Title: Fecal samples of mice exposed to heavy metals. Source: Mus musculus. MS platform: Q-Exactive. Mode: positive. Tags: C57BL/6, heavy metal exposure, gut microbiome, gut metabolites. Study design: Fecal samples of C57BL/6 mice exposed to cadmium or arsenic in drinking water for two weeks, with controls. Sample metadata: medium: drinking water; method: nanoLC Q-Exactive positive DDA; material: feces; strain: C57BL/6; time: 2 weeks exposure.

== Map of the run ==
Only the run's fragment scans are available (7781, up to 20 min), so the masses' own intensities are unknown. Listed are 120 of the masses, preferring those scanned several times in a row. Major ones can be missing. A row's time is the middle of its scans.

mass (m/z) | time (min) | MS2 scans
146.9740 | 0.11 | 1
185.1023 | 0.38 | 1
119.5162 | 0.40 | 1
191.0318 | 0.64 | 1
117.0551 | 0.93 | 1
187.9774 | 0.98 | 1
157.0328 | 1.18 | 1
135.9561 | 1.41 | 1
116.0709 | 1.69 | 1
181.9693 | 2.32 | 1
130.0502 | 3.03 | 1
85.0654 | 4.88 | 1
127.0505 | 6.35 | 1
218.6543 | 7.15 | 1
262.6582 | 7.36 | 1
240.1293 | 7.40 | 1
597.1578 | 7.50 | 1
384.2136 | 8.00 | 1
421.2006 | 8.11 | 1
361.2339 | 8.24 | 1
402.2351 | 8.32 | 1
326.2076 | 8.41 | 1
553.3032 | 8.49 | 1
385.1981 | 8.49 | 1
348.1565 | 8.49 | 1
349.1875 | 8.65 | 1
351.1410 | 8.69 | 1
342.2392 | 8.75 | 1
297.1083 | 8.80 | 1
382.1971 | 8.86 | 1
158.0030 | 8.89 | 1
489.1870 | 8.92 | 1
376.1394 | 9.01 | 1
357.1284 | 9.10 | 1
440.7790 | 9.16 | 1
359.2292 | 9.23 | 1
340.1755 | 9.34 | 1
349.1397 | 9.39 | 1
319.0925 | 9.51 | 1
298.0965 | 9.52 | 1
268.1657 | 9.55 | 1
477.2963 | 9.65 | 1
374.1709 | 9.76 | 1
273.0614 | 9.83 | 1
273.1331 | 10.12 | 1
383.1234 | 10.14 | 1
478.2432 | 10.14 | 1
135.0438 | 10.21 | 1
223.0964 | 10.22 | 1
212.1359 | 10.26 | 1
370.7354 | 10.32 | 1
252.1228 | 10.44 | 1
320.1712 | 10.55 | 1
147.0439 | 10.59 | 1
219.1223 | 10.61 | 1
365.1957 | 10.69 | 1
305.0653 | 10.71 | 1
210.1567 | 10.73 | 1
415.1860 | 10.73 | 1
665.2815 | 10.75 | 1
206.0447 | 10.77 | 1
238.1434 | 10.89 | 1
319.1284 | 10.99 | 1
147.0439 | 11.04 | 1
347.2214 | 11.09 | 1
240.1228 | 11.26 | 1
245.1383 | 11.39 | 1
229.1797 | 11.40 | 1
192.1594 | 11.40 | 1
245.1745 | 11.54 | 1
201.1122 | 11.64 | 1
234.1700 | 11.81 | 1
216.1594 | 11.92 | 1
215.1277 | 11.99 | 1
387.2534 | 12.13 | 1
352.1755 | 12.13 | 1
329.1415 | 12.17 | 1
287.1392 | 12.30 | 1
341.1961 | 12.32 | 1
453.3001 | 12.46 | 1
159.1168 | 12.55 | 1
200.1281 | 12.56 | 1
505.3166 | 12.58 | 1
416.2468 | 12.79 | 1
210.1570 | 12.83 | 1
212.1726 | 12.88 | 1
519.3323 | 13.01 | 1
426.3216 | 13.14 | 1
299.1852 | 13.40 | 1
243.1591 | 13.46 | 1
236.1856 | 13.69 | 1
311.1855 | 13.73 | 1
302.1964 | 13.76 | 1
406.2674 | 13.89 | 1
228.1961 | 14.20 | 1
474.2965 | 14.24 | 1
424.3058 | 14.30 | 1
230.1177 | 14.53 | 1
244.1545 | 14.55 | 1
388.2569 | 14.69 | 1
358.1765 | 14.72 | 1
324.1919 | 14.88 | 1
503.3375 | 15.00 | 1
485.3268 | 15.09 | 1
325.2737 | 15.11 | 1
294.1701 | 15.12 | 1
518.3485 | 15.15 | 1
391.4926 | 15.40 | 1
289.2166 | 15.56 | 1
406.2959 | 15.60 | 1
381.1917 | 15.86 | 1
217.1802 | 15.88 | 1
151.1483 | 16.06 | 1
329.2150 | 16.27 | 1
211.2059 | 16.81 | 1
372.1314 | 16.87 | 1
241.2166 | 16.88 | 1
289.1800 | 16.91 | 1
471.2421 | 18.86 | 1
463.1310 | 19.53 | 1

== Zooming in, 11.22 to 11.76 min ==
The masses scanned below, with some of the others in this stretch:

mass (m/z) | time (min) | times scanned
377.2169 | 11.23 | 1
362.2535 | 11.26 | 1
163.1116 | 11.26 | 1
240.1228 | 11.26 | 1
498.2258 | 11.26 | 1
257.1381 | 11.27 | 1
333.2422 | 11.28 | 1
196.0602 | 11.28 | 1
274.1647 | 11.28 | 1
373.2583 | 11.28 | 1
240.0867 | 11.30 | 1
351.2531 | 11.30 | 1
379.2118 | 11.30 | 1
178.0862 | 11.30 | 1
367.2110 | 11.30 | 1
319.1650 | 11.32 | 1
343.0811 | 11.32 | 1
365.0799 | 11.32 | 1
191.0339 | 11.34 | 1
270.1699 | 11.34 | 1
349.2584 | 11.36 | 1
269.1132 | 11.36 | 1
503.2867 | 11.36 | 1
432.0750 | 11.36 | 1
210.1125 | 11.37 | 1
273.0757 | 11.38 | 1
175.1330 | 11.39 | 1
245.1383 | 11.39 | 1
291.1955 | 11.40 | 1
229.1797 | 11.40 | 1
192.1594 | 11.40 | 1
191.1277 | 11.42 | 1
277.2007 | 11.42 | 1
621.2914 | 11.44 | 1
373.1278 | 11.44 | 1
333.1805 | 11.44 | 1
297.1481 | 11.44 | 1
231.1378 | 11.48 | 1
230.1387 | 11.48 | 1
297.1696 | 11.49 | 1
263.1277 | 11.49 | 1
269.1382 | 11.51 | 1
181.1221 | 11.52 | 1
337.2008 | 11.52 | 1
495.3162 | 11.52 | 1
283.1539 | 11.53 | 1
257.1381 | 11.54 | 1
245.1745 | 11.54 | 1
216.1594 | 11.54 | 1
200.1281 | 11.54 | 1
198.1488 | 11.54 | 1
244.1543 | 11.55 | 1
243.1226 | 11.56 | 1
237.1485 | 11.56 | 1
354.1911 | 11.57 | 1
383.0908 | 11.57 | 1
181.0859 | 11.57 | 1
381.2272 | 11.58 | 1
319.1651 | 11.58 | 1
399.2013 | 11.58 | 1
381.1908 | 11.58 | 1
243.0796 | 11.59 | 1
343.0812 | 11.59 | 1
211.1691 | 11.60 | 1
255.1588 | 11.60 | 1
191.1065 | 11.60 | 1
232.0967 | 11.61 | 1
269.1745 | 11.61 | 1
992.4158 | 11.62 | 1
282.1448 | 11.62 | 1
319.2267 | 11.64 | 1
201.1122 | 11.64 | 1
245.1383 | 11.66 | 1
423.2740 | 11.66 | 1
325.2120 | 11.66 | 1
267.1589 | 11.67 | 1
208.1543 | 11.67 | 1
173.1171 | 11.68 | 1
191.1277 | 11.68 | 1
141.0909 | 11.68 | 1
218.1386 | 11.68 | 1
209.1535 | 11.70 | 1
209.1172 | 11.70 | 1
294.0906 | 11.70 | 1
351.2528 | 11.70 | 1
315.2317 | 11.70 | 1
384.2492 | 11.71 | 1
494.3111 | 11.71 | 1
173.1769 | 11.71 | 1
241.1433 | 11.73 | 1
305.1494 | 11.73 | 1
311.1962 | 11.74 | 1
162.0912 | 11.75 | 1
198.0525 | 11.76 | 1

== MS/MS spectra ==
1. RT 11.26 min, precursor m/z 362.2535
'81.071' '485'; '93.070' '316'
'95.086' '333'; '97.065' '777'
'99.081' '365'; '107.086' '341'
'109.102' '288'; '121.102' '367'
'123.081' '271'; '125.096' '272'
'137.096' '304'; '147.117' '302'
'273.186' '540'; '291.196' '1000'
Ion C18H36NO6+, likely [M+NH4]+ of C18H32O6; structure open. Estimated probability 0.97.
Fragment ions: 291.196 C18H27O3+; 273.186 C18H25O2+; 147.117 C11H15+; 137.096 C9H13O+; 125.096 C8H13O+; 123.081 C8H11O+; 121.102 C9H13+; 109.102 C8H13+; 107.086 C8H11+; 99.081 C6H11O+; 97.065 C6H9O+; 95.086 C7H11+; 93.070 C7H9+; 81.071 C6H9+
Chance of each structure for C18H32O6 [M+NH4]+: delta10-13-PhytoF, CCC1OC(C(O)C=CC(O)CCCCCCCC(=O)O)CC1O (6%); delta14-10-PhytoF, CCC(O)C=CC1OC(C(O)CCCCCCCC(=O)O)CC1O (6%); delta14-9-PhytoF, CCC(O)C=CC(O)C1CC(O)C(CCCCCCCC(=O)O)O1 (5%); FA 18:2+4O, CCC(O)C1CC(O)C(C=CC(O)CCCCCCCC(=O)O)O1 (4%); not listed (79%)

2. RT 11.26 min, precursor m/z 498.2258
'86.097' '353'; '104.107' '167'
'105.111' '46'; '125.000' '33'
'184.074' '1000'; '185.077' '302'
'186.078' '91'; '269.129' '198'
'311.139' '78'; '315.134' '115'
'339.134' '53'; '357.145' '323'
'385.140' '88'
Small ions: 104.107 C5H14NO+, 86.097 C5H12N+. Possible markers: 104.107 (choline).

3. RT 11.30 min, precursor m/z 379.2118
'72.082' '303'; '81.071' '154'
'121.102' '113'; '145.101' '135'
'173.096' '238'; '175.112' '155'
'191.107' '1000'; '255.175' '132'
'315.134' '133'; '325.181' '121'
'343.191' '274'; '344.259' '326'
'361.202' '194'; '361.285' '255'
Losses from the precursor: H2O to 361.202, 2 H2O to 343.191, 3 H2O to 325.181. Small ions: 145.101 C11H13+, 121.102 C9H13+, 81.071 C6H9+, 72.082 C4H10N+.

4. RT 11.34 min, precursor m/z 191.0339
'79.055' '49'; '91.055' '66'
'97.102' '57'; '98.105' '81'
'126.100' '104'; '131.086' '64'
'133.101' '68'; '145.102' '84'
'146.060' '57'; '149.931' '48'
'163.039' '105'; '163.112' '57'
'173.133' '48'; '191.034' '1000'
Ion formula probably C10H7O4+. This scan alone may not settle the call.

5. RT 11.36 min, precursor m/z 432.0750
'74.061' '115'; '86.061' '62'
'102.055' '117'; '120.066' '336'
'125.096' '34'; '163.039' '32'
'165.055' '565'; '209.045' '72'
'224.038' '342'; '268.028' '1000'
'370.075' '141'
Candidate ion formulas, none certain: C20H18NO8S+, score 0.76. If C20H18NO8S+: peaks explained: 370.075 C19H16NO5S+, 268.028 C11H10NO5S+, 224.038 C10H10NO3S+, 209.045 C10H9O5+, 165.055 C9H9O3+.

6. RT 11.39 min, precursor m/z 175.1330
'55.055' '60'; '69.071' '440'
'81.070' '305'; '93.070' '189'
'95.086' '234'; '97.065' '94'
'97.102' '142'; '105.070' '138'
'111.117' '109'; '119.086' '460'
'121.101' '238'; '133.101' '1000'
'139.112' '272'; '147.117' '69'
Ion C9H19O3+, likely [M+H]+ of C9H18O3; structure open. Estimated probability 0.95.
Fragment ions: 139.112 C9H15O+ loss of 2 H2O; 121.101 C9H13+ loss of 3 H2O; 111.117 C8H15+ loss of CH2O2 + H2O; 105.070 C8H9+; 97.102 C7H13+ loss of C2H6O3; 97.065 C6H9O+; 95.086 C7H11+; 93.070 C7H9+; 81.070 C6H9+; 69.071 C5H9+; 55.055 C4H7+
Chance of each structure for C9H18O3 [M+H]+: 9-Hydroxynonanoic acid, O=C(O)CCCCCCCCO (11%); Nonanoic acid, 3-hydroxy-, (S)-, CCCCCCC(O)CC(=O)O (4%); not listed (85%)

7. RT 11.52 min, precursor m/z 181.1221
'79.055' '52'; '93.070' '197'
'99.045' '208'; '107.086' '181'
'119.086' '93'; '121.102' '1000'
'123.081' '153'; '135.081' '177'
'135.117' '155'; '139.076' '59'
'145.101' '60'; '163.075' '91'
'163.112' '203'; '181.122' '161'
The ion is C11H17O2+. Estimated probability 1.00.
Fragment ions: 181.122 C11H17O2+ (precursor); 163.112 C11H15O+ loss of H2O; 145.101 C11H13+ loss of 2 H2O; 139.076 C8H11O2+ loss of C3H6; 135.117 C10H15+ loss of CH2O2; 135.081 C9H11O+ loss of C2H6O; 123.081 C8H11O+ loss of C3H6O; 121.102 C9H13+ loss of C2H4O2; 119.086 C9H11+ loss of C2H6O2; 107.086 C8H11+ loss of C3H6O2; 99.045 C5H7O2+ loss of C6H10; 93.070 C7H9+ loss of C4H8O2; 79.055 C6H7+

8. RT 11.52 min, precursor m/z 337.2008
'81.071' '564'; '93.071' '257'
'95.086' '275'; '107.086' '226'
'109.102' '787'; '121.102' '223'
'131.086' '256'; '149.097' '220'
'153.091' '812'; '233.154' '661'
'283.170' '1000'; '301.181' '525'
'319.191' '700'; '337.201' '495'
The ion is C19H29O5+. Estimated probability 0.98.
Fragment ions: 337.201 C19H29O5+ (precursor); 319.191 C19H27O4+ loss of H2O; 301.181 C19H25O3+ loss of 2 H2O; 283.170 C19H23O2+ loss of 3 H2O; 233.154 C15H21O2+; 153.091 C9H13O2+; 149.097 C10H13O+; 131.086 C10H11+; 121.102 C9H13+; 109.102 C8H13+; 107.086 C8H11+; 95.086 C7H11+; 93.071 C7H9+; 81.071 C6H9+

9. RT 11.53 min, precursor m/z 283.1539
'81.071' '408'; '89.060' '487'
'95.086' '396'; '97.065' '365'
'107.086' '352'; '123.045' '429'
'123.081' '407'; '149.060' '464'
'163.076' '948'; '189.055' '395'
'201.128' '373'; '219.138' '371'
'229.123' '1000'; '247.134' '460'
The ion is C15H23O5+. Estimated probability 1.00.
Fragment ions: 247.134 C15H19O3+ loss of 2 H2O; 229.123 C15H17O2+ loss of 3 H2O; 219.138 C14H19O2+ loss of CH2O2 + H2O; 201.128 C14H17O+; 163.076 C10H11O2+; 149.060 C9H9O2+; 123.081 C8H11O+; 123.045 C7H7O2+; 107.086 C8H11+; 97.065 C6H9O+; 95.086 C7H11+; 89.060 C4H9O2+; 81.071 C6H9+

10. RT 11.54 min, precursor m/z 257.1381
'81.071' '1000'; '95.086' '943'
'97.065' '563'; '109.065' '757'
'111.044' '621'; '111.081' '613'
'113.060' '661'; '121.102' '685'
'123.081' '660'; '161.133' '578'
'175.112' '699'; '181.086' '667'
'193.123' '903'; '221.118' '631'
Ion C13H21O5+, likely [M+H]+ of C13H20O5; structure open. Estimated probability 0.82.
Fragment ions: 221.118 C13H17O3+ loss of 2 H2O; 193.123 C12H17O2+ loss of CH2O2 + H2O; 181.086 C10H13O3+ loss of C3H8O2; 175.112 C12H15O+; 161.133 C12H17+ loss of CH4O5; 123.081 C8H11O+; 121.102 C9H13+; 113.060 C6H9O2+; 111.081 C7H11O+; 111.044 C6H7O2+; 109.065 C7H9O+; 97.065 C6H9O+; 95.086 C7H11+; 81.071 C6H9+

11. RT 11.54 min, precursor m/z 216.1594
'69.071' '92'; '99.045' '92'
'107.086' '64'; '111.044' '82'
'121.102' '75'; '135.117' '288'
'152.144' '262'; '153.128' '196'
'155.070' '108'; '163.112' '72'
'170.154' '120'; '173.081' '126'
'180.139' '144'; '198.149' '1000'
Ion C11H22NO3+, likely [M+H]+ of C11H21NO3; structure open. Estimated probability 0.97.
Fragment ions: 198.149 C11H20NO2+ loss of H2O; 180.139 C11H18NO+ loss of 2 H2O; 170.154 C10H20NO+ loss of CH2O2; 163.112 C11H15O+ loss of 2 H2O + NH3; 153.128 C10H17O+ loss of CH5NO2; 152.144 C10H18N+ loss of CH2O2 + H2O; 135.117 C10H15+; 121.102 C9H13+; 111.044 C6H7O2+; 107.086 C8H11+; 99.045 C5H7O2+; 69.071 C5H9+
Chance of each structure for C11H21NO3 [M+H]+: 11-amino-11-oxoundecanoic acid, NC(=O)CCCCCCCCCC(=O)O (in silico) (19%); 11-amino-2-oxoundecanoic acid, NCCCCCCCCCC(=O)C(=O)O (3%); not listed (78%)

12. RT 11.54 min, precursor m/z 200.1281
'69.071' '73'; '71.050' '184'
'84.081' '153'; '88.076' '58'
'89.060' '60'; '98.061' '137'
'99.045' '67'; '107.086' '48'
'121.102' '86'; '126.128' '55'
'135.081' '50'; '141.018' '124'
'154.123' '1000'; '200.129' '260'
The ion is C10H18NO3+. Estimated probability 0.99.
Fragment ions: 200.129 C10H18NO3+ (precursor); 154.123 C9H16NO+ loss of CH2O2; 135.081 C9H11O+; 126.128 C8H16N+ loss of C2H2O3; 121.102 C9H13+ loss of CH5NO3; 107.086 C8H11+ loss of C2H7NO3; 99.045 C5H7O2+; 98.061 C5H8NO+; 89.060 C4H9O2+; 88.076 C4H10NO+; 84.081 C5H10N+; 71.050 C4H7O+; 69.071 C5H9+

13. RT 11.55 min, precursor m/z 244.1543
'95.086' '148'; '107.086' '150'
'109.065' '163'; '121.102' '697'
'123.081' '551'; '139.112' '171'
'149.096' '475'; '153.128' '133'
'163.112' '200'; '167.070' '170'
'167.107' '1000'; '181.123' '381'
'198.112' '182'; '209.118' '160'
The ion is C12H22NO4+. Estimated probability 1.00.
Fragment ions: 209.118 C12H17O3+ loss of H2O + NH3; 198.112 C10H16NO3+ loss of C2H6O; 181.123 C11H17O2+ loss of CH5NO2; 167.107 C10H15O2+ loss of C2H7NO2; 167.070 C9H11O3+; 163.112 C11H15O+; 153.128 C10H17O+ loss of C2H5NO3; 149.096 C10H13O+; 139.112 C9H15O+; 123.081 C8H11O+; 121.102 C9H13+; 109.065 C7H9O+; 107.086 C8H11+; 95.086 C7H11+

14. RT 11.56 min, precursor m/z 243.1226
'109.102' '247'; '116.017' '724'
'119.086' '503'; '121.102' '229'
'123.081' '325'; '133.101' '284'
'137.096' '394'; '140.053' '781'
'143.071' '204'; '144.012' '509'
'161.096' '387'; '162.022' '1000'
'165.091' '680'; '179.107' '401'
Ion formula probably C12H19O5+. Estimated probability 0.78.
Fragment ions: 179.107 C11H15O2+ loss of CH2O2 + H2O; 165.091 C10H13O2+ loss of C2H6O3; 161.096 C11H13O+; 143.071 C7H11O3+; 137.096 C9H13O+; 133.101 C10H13+; 123.081 C8H11O+; 121.102 C9H13+; 119.086 C9H11+; 109.102 C8H13+

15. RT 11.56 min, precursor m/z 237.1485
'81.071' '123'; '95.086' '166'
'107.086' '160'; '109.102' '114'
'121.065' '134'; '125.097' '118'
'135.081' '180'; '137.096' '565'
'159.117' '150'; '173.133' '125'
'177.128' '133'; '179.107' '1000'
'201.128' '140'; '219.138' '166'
Ion C14H21O3+, likely [M+H]+ of C14H20O3; structure open. Estimated probability 0.87.
Fragment ions: 219.138 C14H19O2+ loss of H2O; 201.128 C14H17O+ loss of 2 H2O; 179.107 C11H15O2+ loss of C3H6O; 177.128 C12H17O+ loss of C2H4O2; 173.133 C13H17+ loss of CH2O2 + H2O; 159.117 C12H15+ loss of C2H6O3; 137.096 C9H13O+; 135.081 C9H11O+; 125.097 C8H13O+; 121.065 C8H9O+; 109.102 C8H13+; 107.086 C8H11+; 95.086 C7H11+; 81.071 C6H9+
Chance of each structure for C14H20O3 [M+H]+: CC(=O)C=C(C)C12OOC(C=C1C)CC2(C)C (39%); CC(=O)C=C(C)C12OC1(C)C1OC1CC2(C)C (7%); CC(=O)C=CC12OC1(C)C1(CCC2(C)C)CO1 (5%); not listed (49%)

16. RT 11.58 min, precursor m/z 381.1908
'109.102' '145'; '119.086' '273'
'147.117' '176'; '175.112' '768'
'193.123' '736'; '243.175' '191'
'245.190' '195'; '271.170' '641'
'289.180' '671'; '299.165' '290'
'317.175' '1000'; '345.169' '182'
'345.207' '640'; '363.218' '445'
The ion is C20H29O7+. Estimated probability 0.99.
Fragment ions: 317.175 C19H25O4+ loss of CH2O2 + H2O; 299.165 C19H23O3+; 289.180 C18H25O3+ loss of C2H4O4; 271.170 C18H23O2+; 245.190 C17H25O+; 243.175 C17H23O+; 193.123 C12H17O2+; 175.112 C12H15O+; 147.117 C11H15+; 119.086 C9H11+; 109.102 C8H13+

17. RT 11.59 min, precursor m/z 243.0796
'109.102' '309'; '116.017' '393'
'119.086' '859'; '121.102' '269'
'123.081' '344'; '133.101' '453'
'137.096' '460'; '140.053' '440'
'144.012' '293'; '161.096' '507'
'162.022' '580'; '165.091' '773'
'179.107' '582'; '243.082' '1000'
Small ions: 133.101 C10H13+, 121.102 C9H13+, 119.086 C9H11+, 109.102 C8H13+.

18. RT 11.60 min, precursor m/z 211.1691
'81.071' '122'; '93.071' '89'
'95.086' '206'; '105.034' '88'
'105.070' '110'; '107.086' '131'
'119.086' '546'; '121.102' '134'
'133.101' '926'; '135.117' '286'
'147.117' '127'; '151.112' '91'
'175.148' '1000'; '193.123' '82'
Ion C13H23O2+, likely [M+H]+ of C13H22O2; structure open. Estimated probability 0.94.
Fragment ions: 175.148 C13H19+ loss of 2 H2O; 151.112 C10H15O+ loss of C3H8O; 147.117 C11H15+; 135.117 C10H15+ loss of C3H8O2; 133.101 C10H13+; 121.102 C9H13+ loss of C4H10O2; 107.086 C8H11+; 105.070 C8H9+; 95.086 C7H11+; 93.071 C7H9+; 81.071 C6H9+

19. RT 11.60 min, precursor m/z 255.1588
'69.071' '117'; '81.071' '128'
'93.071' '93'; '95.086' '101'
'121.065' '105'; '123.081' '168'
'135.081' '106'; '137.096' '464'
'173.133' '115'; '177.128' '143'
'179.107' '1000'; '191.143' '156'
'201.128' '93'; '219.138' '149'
Ion C14H23O4+, likely [M+H]+ of C14H22O4; structure open. Estimated probability 0.90.
Fragment ions: 219.138 C14H19O2+ loss of 2 H2O; 201.128 C14H17O+ loss of 3 H2O; 191.143 C13H19O+ loss of CH2O2 + H2O; 179.107 C11H15O2+ loss of C3H8O2; 177.128 C12H17O+ loss of C2H6O3; 173.133 C13H17+; 137.096 C9H13O+; 135.081 C9H11O+; 123.081 C8H11O+; 121.065 C8H9O+; 95.086 C7H11+; 93.071 C7H9+; 81.071 C6H9+; 69.071 C5H9+

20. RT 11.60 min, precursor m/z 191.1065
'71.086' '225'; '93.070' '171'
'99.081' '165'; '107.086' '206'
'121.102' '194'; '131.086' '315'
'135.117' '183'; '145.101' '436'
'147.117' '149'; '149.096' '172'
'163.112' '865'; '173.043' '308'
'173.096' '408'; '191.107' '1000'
The ion is C12H15O2+. Estimated probability 1.00.
Fragment ions: 191.107 C12H15O2+ (precursor); 173.096 C12H13O+ loss of H2O; 163.112 C11H15O+ loss of CO; 149.096 C10H13O+ loss of C2H2O; 147.117 C11H15+ loss of CO2; 145.101 C11H13+ loss of CH2O2; 135.117 C10H15+ loss of C2O2; 131.086 C10H11+ loss of C2H4O2; 121.102 C9H13+ loss of C3H2O2; 107.086 C8H11+ loss of C4H4O2; 99.081 C6H11O+ loss of C6H4O; 93.070 C7H9+ loss of C5H6O2; 71.086 C5H11+

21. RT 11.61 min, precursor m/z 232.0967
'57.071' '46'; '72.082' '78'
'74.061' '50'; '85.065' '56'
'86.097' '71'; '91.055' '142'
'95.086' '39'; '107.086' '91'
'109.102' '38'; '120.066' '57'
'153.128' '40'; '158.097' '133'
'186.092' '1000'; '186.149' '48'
The ion is C13H14NO3+. Estimated probability 0.99.
Fragment ions: 186.092 C12H12NO+ loss of CH2O2; 158.097 C11H12N+ loss of C2H2O3; 107.086 C8H11+; 91.055 C7H7+; 85.065 C5H9O+; 74.061 C3H8NO+; 57.071 C4H9+

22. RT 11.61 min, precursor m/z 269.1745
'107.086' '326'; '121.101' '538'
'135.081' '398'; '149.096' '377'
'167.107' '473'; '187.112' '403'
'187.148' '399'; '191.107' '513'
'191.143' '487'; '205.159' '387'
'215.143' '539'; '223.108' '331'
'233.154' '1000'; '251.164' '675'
The ion is C15H25O4+. Estimated probability 1.00.
Fragment ions: 251.164 C15H23O3+ loss of H2O; 233.154 C15H21O2+ loss of 2 H2O; 215.143 C15H19O+ loss of 3 H2O; 205.159 C14H21O+ loss of CH2O2 + H2O; 191.143 C13H19O+ loss of C2H6O3; 191.107 C12H15O2+; 187.148 C14H19+; 187.112 C13H15O+; 167.107 C10H15O2+; 149.096 C10H13O+; 135.081 C9H11O+; 121.101 C9H13+; 107.086 C8H11+

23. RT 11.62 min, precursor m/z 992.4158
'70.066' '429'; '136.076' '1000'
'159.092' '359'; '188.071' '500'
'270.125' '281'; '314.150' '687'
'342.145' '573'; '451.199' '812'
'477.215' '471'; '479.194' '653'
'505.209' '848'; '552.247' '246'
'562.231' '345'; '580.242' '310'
Level 3: C50H57N9O13 | [M+H]+ | Legumenin or isomer | CC(C)C1NC(=O)C2NC(=O)C(Cc3ccc(O)cc3)NC(=O)C3CCCN3C(=O)C3CC(Oc4ccc(cc4)CC(NC1=O)C(=O)NC(C(C)O)C(=O)NC(C(=O)O)Cc1cn2c2ccccc12)C(=O)N3.
Fragment ions: 314.150 C17H20N3O3+; 270.125 C15H16N3O2+; 188.071 C11H10NO2+; 159.092 C10H11N2+; 136.076 C8H10NO+; 70.066 C4H8N+

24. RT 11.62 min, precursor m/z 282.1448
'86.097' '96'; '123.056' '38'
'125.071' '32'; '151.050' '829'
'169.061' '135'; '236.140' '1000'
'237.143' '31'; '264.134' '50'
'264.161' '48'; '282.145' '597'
Ion C13H20N3O4+, likely [M+H]+ of C13H19N3O4; structure open. Estimated probability 0.97. Likely class: Carboxylic acids and derivatives.
Fragment ions: 282.145 C13H20N3O4+ (precursor); 236.140 C12H18N3O2+ loss of CH2O2; 169.061 C7H9N2O3+; 151.050 C7H7N2O2+; 86.097 C5H12N+
Chance of each structure for C13H19N3O4 [M+H]+: CCC(C)C(NC(=O)c1cc(N)cc(N)c1O)C(=O)O (in silico) (12%); not listed (88%)

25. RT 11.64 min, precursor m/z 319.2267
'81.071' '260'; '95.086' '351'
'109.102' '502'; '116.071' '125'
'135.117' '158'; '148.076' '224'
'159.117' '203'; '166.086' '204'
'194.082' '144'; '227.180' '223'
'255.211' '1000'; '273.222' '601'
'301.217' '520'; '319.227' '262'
The ion is C20H31O3+. Estimated probability 1.00.
Fragment ions: 319.227 C20H31O3+ (precursor); 301.217 C20H29O2+ loss of H2O; 273.222 C19H29O+ loss of CH2O2; 255.211 C19H27+ loss of CH2O2 + H2O; 227.180 C17H23+ loss of C3H8O3; 159.117 C12H15+; 135.117 C10H15+; 109.102 C8H13+; 95.086 C7H11+; 81.071 C6H9+

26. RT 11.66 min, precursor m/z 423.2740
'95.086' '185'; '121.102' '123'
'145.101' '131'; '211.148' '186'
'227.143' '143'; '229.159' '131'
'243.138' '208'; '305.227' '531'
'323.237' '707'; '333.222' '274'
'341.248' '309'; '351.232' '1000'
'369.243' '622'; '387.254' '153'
Ion C24H39O6+, likely [M+H]+ of C24H38O6; structure open. Estimated probability 0.97. Likely class: Steroids and steroid derivatives.
Fragment ions: 387.254 C24H35O4+ loss of 2 H2O; 369.243 C24H33O3+ loss of 3 H2O; 351.232 C24H31O2+; 341.248 C23H33O2+; 333.222 C24H29O+; 323.237 C23H31O+; 305.227 C23H29+; 229.159 C16H21O+; 227.143 C16H19O+; 211.148 C16H19+; 145.101 C11H13+; 121.102 C9H13+; 95.086 C7H11+
Chance of each structure for C24H38O6 [M+H]+: CC(CCC(=O)O)C1CCC2C3C(=O)C(O)C4CC(O)CCC4(C)C3CC(O)C12C (9%); CC(CCC(=O)O)C1CCC2C3C(O)CC4CC(O)CCC4(C)C3C(=O)C(O)C12C (8%); not listed (83%)

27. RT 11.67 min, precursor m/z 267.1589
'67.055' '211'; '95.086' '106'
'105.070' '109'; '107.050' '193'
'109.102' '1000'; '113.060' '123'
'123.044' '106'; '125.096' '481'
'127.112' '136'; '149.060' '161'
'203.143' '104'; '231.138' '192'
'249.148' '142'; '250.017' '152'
The ion is C15H23O4+. Estimated probability 0.99.
Fragment ions: 249.148 C15H21O3+ loss of H2O; 231.138 C15H19O2+ loss of 2 H2O; 203.143 C14H19O+ loss of CH2O2 + H2O; 149.060 C9H9O2+; 127.112 C8H15O+; 125.096 C8H13O+; 123.044 C7H7O2+; 113.060 C6H9O2+; 109.102 C8H13+; 107.050 C7H7O+; 105.070 C8H9+; 95.086 C7H11+; 67.055 C5H7+

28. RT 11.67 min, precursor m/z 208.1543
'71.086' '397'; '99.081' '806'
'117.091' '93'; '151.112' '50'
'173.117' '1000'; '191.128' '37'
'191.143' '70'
[M+NH4]+ of C9H18O4; best candidate, uncertain: [(2R)-2,3-dihydroxypropyl] hexanoate, CCCCCC(=O)OCC(O)CO. Estimated probability 0.53. Likely class: Glycerolipids.
Fragment ions: 173.117 C9H17O3+ loss of H2O + NH3; 117.091 C6H13O2+ loss of C3H9NO2; 99.081 C6H11O+; 71.086 C5H11+
Chance of each structure for C9H18O4 [M+NH4]+: [(2R)-2,3-dihydroxypropyl] hexanoate, CCCCCC(=O)OCC(O)CO (53%); not listed (47%)

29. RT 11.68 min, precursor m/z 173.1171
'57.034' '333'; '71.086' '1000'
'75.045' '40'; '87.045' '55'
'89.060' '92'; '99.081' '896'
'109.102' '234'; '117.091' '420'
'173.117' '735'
The ion is C9H17O3+. Possibly formed in the source. Estimated probability 1.00.
Fragment ions: 173.117 C9H17O3+ (precursor); 117.091 C6H13O2+ loss of C3H4O; 109.102 C8H13+ loss of CH2O2 + H2O; 99.081 C6H11O+ loss of C3H6O2; 89.060 C4H9O2+ loss of C5H8O; 87.045 C4H7O2+ loss of C5H10O; 71.086 C5H11+; 57.034 C3H5O+

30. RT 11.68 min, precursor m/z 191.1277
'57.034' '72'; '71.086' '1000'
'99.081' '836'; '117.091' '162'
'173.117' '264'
Appears at about the same time as scan 28, and the two masses fit one molecule, C9H18O4, as [M+NH4]+ there and [M+H]+ here. The ion is then C9H19O4+.
Fragment ions: 173.117 C9H17O3+ loss of H2O; 117.091 C6H13O2+ loss of C3H6O2; 99.081 C6H11O+ loss of C3H8O3; 71.086 C5H11+; 57.034 C3H5O+
Chance of each structure for C9H18O4 [M+H]+: [(2R)-2,3-dihydroxypropyl] hexanoate, CCCCCC(=O)OCC(O)CO (49%); not listed (51%)

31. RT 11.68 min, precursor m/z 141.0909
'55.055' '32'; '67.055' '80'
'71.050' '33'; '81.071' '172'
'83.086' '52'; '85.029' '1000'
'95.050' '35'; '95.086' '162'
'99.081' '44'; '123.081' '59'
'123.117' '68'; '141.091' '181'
The ion is C8H13O2+. Estimated probability 1.00.
Fragment ions: 141.091 C8H13O2+ (precursor); 123.081 C8H11O+ loss of H2O; 99.081 C6H11O+ loss of C2H2O; 95.086 C7H11+ loss of CH2O2; 85.029 C4H5O2+ loss of C4H8; 83.086 C6H11+ loss of C2H2O2; 81.071 C6H9+ loss of C2H4O2; 67.055 C5H7+ loss of C3H6O2

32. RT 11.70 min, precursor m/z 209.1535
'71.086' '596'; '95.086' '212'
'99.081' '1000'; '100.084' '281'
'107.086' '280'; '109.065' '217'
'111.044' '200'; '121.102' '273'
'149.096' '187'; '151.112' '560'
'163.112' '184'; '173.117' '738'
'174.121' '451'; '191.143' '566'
Ion C13H21O2+, likely [M+H]+ of C13H20O2; structure open. Estimated probability 0.74.
Fragment ions: 191.143 C13H19O+ loss of H2O; 163.112 C11H15O+ loss of C2H6O; 151.112 C10H15O+ loss of C3H6O; 149.096 C10H13O+ loss of C3H8O; 121.102 C9H13+ loss of C4H8O2; 111.044 C6H7O2+ loss of C7H14; 109.065 C7H9O+; 107.086 C8H11+; 99.081 C6H11O+; 95.086 C7H11+; 71.086 C5H11+
Chance of each structure for C13H20O2 [M+H]+: CC(=O)C=CC12OC1(C)CCCC2(C)C (8%); 3,3,5-trimethyl-4-[(E)-3-oxobut-1-enyl]cyclohexan-1-one, CC(=O)C=CC1C(C)CC(=O)CC1(C)C (6%); not listed (86%)

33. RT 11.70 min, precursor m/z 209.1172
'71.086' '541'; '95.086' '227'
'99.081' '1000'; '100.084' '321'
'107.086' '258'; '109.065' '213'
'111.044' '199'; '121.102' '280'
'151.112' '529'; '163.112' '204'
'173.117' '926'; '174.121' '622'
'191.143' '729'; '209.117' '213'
The ion is C12H17O3+. Estimated probability 0.99.
Fragment ions: 209.117 C12H17O3+ (precursor); 163.112 C11H15O+ loss of CH2O2; 151.112 C10H15O+ loss of C2H2O2; 121.102 C9H13+ loss of C3H4O3; 111.044 C6H7O2+ loss of C6H10O; 109.065 C7H9O+; 107.086 C8H11+; 99.081 C6H11O+; 95.086 C7H11+; 71.086 C5H11+

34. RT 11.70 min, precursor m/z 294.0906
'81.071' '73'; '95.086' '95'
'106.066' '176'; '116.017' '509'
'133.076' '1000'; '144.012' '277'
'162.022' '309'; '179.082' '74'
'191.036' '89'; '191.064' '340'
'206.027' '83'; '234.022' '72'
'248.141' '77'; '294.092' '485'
Candidate ion formulas, none certain: C13H16N3O3S+, score 0.79. Top candidate: [M+H]+ of C13H15N3O3S. If C13H16N3O3S+: fragment formulas: 234.022 C11H8NO3S+, 206.027 C10H8NO2S+, 191.064 C10H11N2S+, 179.082 C9H11N2O2+, 162.022 C5H8NO3S+, 144.012 C5H6NO2S+, 133.076 C8H9N2+, 116.017 C4H6NOS+, 106.066 C7H8N+, 95.086 C7H11+, 81.071 C6H9+.

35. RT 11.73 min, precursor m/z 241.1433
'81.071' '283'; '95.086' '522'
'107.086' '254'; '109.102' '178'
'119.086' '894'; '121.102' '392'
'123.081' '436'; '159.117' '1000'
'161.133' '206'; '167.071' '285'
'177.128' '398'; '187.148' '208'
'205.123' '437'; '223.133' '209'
The ion is C13H21O4+. Possibly formed in the source. Estimated probability 1.00.
Fragment ions: 223.133 C13H19O3+ loss of H2O; 205.123 C13H17O2+ loss of 2 H2O; 177.128 C12H17O+ loss of CH2O2 + H2O; 167.071 C9H11O3+ loss of C4H10O; 161.133 C12H17+ loss of CH4O4; 159.117 C12H15+; 123.081 C8H11O+; 121.102 C9H13+; 119.086 C9H11+; 109.102 C8H13+; 107.086 C8H11+; 95.086 C7H11+; 81.071 C6H9+

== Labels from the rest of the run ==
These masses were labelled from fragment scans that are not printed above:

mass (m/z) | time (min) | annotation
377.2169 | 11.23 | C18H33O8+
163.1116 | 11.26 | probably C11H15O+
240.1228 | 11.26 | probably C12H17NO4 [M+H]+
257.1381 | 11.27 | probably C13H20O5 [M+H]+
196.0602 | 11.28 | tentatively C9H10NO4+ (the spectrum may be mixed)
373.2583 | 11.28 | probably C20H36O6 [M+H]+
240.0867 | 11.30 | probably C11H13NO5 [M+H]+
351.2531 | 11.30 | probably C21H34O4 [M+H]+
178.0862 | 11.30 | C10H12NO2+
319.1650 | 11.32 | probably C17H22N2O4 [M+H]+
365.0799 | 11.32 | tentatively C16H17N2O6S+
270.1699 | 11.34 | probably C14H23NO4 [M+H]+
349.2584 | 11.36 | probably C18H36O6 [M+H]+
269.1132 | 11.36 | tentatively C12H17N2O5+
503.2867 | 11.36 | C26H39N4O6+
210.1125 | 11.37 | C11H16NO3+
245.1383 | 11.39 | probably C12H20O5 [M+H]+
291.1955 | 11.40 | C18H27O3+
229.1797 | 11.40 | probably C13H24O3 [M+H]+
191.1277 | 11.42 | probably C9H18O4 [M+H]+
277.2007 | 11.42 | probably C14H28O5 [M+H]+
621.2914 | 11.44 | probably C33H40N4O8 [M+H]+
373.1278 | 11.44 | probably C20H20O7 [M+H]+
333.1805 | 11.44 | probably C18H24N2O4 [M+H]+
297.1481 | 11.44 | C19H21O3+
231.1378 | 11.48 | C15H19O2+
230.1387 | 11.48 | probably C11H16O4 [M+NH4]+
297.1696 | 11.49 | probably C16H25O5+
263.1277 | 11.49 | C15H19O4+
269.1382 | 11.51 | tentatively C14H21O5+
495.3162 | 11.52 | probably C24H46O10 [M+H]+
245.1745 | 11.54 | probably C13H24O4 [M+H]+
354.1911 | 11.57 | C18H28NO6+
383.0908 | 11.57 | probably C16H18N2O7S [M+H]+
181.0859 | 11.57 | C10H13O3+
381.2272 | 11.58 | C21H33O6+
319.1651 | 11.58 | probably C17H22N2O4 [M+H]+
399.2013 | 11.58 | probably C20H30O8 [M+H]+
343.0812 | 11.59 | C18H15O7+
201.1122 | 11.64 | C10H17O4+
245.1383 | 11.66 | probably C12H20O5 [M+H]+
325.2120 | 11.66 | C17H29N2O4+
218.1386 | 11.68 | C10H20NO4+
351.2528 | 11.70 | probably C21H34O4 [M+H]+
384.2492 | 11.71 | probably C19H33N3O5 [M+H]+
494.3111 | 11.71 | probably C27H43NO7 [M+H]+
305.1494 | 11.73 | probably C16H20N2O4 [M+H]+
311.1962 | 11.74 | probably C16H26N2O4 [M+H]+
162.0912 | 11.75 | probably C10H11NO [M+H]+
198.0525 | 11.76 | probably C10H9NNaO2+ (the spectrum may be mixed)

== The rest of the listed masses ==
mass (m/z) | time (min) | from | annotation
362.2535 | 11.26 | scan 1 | probably C18H32O6 [M+NH4]+
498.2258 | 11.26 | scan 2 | no label
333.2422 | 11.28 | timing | probably [M+H-H2O]+ of the molecule that gives 351.2531 (C21H34O4)
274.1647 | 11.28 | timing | probably [M+NH4]+ of the molecule that gives 257.1381 (C13H20O5)
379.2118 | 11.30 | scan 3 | no label
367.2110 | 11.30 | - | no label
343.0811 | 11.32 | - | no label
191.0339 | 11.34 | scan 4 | tentatively C10H7O4+
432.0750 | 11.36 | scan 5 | no label
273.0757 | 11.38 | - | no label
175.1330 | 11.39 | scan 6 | probably C9H18O3 [M+H]+
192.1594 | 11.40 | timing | probably [M+NH4]+ of the molecule that gives 175.1330 (C9H18O3)
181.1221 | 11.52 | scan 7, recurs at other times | C11H17O2+ (perhaps background, or a peak's tail)
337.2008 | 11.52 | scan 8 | C19H29O5+
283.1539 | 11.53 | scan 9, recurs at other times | C15H23O5+ (perhaps background, or a peak's tail)
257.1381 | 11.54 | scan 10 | probably C13H20O5 [M+H]+
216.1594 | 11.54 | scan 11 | probably C11H21NO3 [M+H]+
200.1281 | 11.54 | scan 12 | C10H18NO3+
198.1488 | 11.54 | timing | probably [M+H-H2O]+ of the molecule that gives 216.1594 (C11H21NO3)
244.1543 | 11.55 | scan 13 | C12H22NO4+
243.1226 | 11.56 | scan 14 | tentatively C12H19O5+
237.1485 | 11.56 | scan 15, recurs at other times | probably C14H20O3 [M+H]+ (perhaps background, or a peak's tail)
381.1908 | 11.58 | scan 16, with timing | probably [M+H-H2O]+ of the molecule that gives 399.2013 (C20H30O8)
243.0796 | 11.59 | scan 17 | no label
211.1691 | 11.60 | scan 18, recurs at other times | probably C13H22O2 [M+H]+ (perhaps background, or a peak's tail)
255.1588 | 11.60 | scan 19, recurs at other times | probably C14H22O4 [M+H]+ (perhaps background, or a peak's tail)
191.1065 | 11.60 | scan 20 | C12H15O2+
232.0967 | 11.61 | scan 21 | C13H14NO3+
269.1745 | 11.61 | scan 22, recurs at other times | C15H25O4+ (perhaps background, or a peak's tail)
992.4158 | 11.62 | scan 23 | tentatively Legumenin or an isomer, C50H57N9O13 [M+H]+
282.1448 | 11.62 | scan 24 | probably C13H19N3O4 [M+H]+
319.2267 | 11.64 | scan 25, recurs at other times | C20H31O3+ (perhaps background, or a peak's tail)
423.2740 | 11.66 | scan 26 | probably C24H38O6 [M+H]+
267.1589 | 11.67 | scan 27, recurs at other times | C15H23O4+ (perhaps background, or a peak's tail)
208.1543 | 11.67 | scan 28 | tentatively [(2R)-2,3-dihydroxypropyl] hexanoate, C9H18O4 [M+NH4]+
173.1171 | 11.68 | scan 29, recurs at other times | C9H17O3+ (perhaps background, or a peak's tail)
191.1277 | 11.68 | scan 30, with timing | probably [M+H]+ of the molecule that gives 208.1543 (tentatively [(2R)-2,3-dihydroxypropyl] hexanoate)
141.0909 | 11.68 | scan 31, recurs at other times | C8H13O2+ (perhaps background, or a peak's tail)
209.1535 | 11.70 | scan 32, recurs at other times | probably C13H20O2 [M+H]+ (perhaps background, or a peak's tail)
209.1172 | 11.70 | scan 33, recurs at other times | C12H17O3+ (perhaps background, or a peak's tail)
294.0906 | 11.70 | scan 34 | no label
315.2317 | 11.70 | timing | probably [M+H-2H2O]+ of the molecule that gives 351.2528 (C21H34O4)
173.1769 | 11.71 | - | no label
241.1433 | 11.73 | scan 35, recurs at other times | C13H21O4+ (perhaps background, or a peak's tail)

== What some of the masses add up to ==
- At 11.27 min, 2 masses probably come from one molecule, C13H20O5: 257.1381 [M+H]+ and 274.1647 [M+NH4]+.
- At 11.30 min, 2 masses probably come from one molecule, C21H34O4: 351.2531 [M+H]+ and 333.2422 [M+H-H2O]+.
- At 11.39 min, 2 masses probably come from one molecule, C9H18O3: 175.1330 [M+H]+ and 192.1594 [M+NH4]+.
- At 11.54 min, 2 masses probably come from one molecule, C11H21NO3: 216.1594 [M+H]+ and 198.1488 [M+H-H2O]+.
- At 11.58 min, 2 masses probably come from one molecule, C20H30O8: 399.2013 [M+H]+ and 381.1908 [M+H-H2O]+.
- At 11.67 min, 2 masses probably come from one molecule, tentatively [(2R)-2,3-dihydroxypropyl] hexanoate (C9H18O4): 208.1543 [M+NH4]+ and 191.1277 [M+H]+.
- At 11.70 min, 2 masses probably come from one molecule, C21H34O4: 351.2528 [M+H]+ and 315.2317 [M+H-2H2O]+.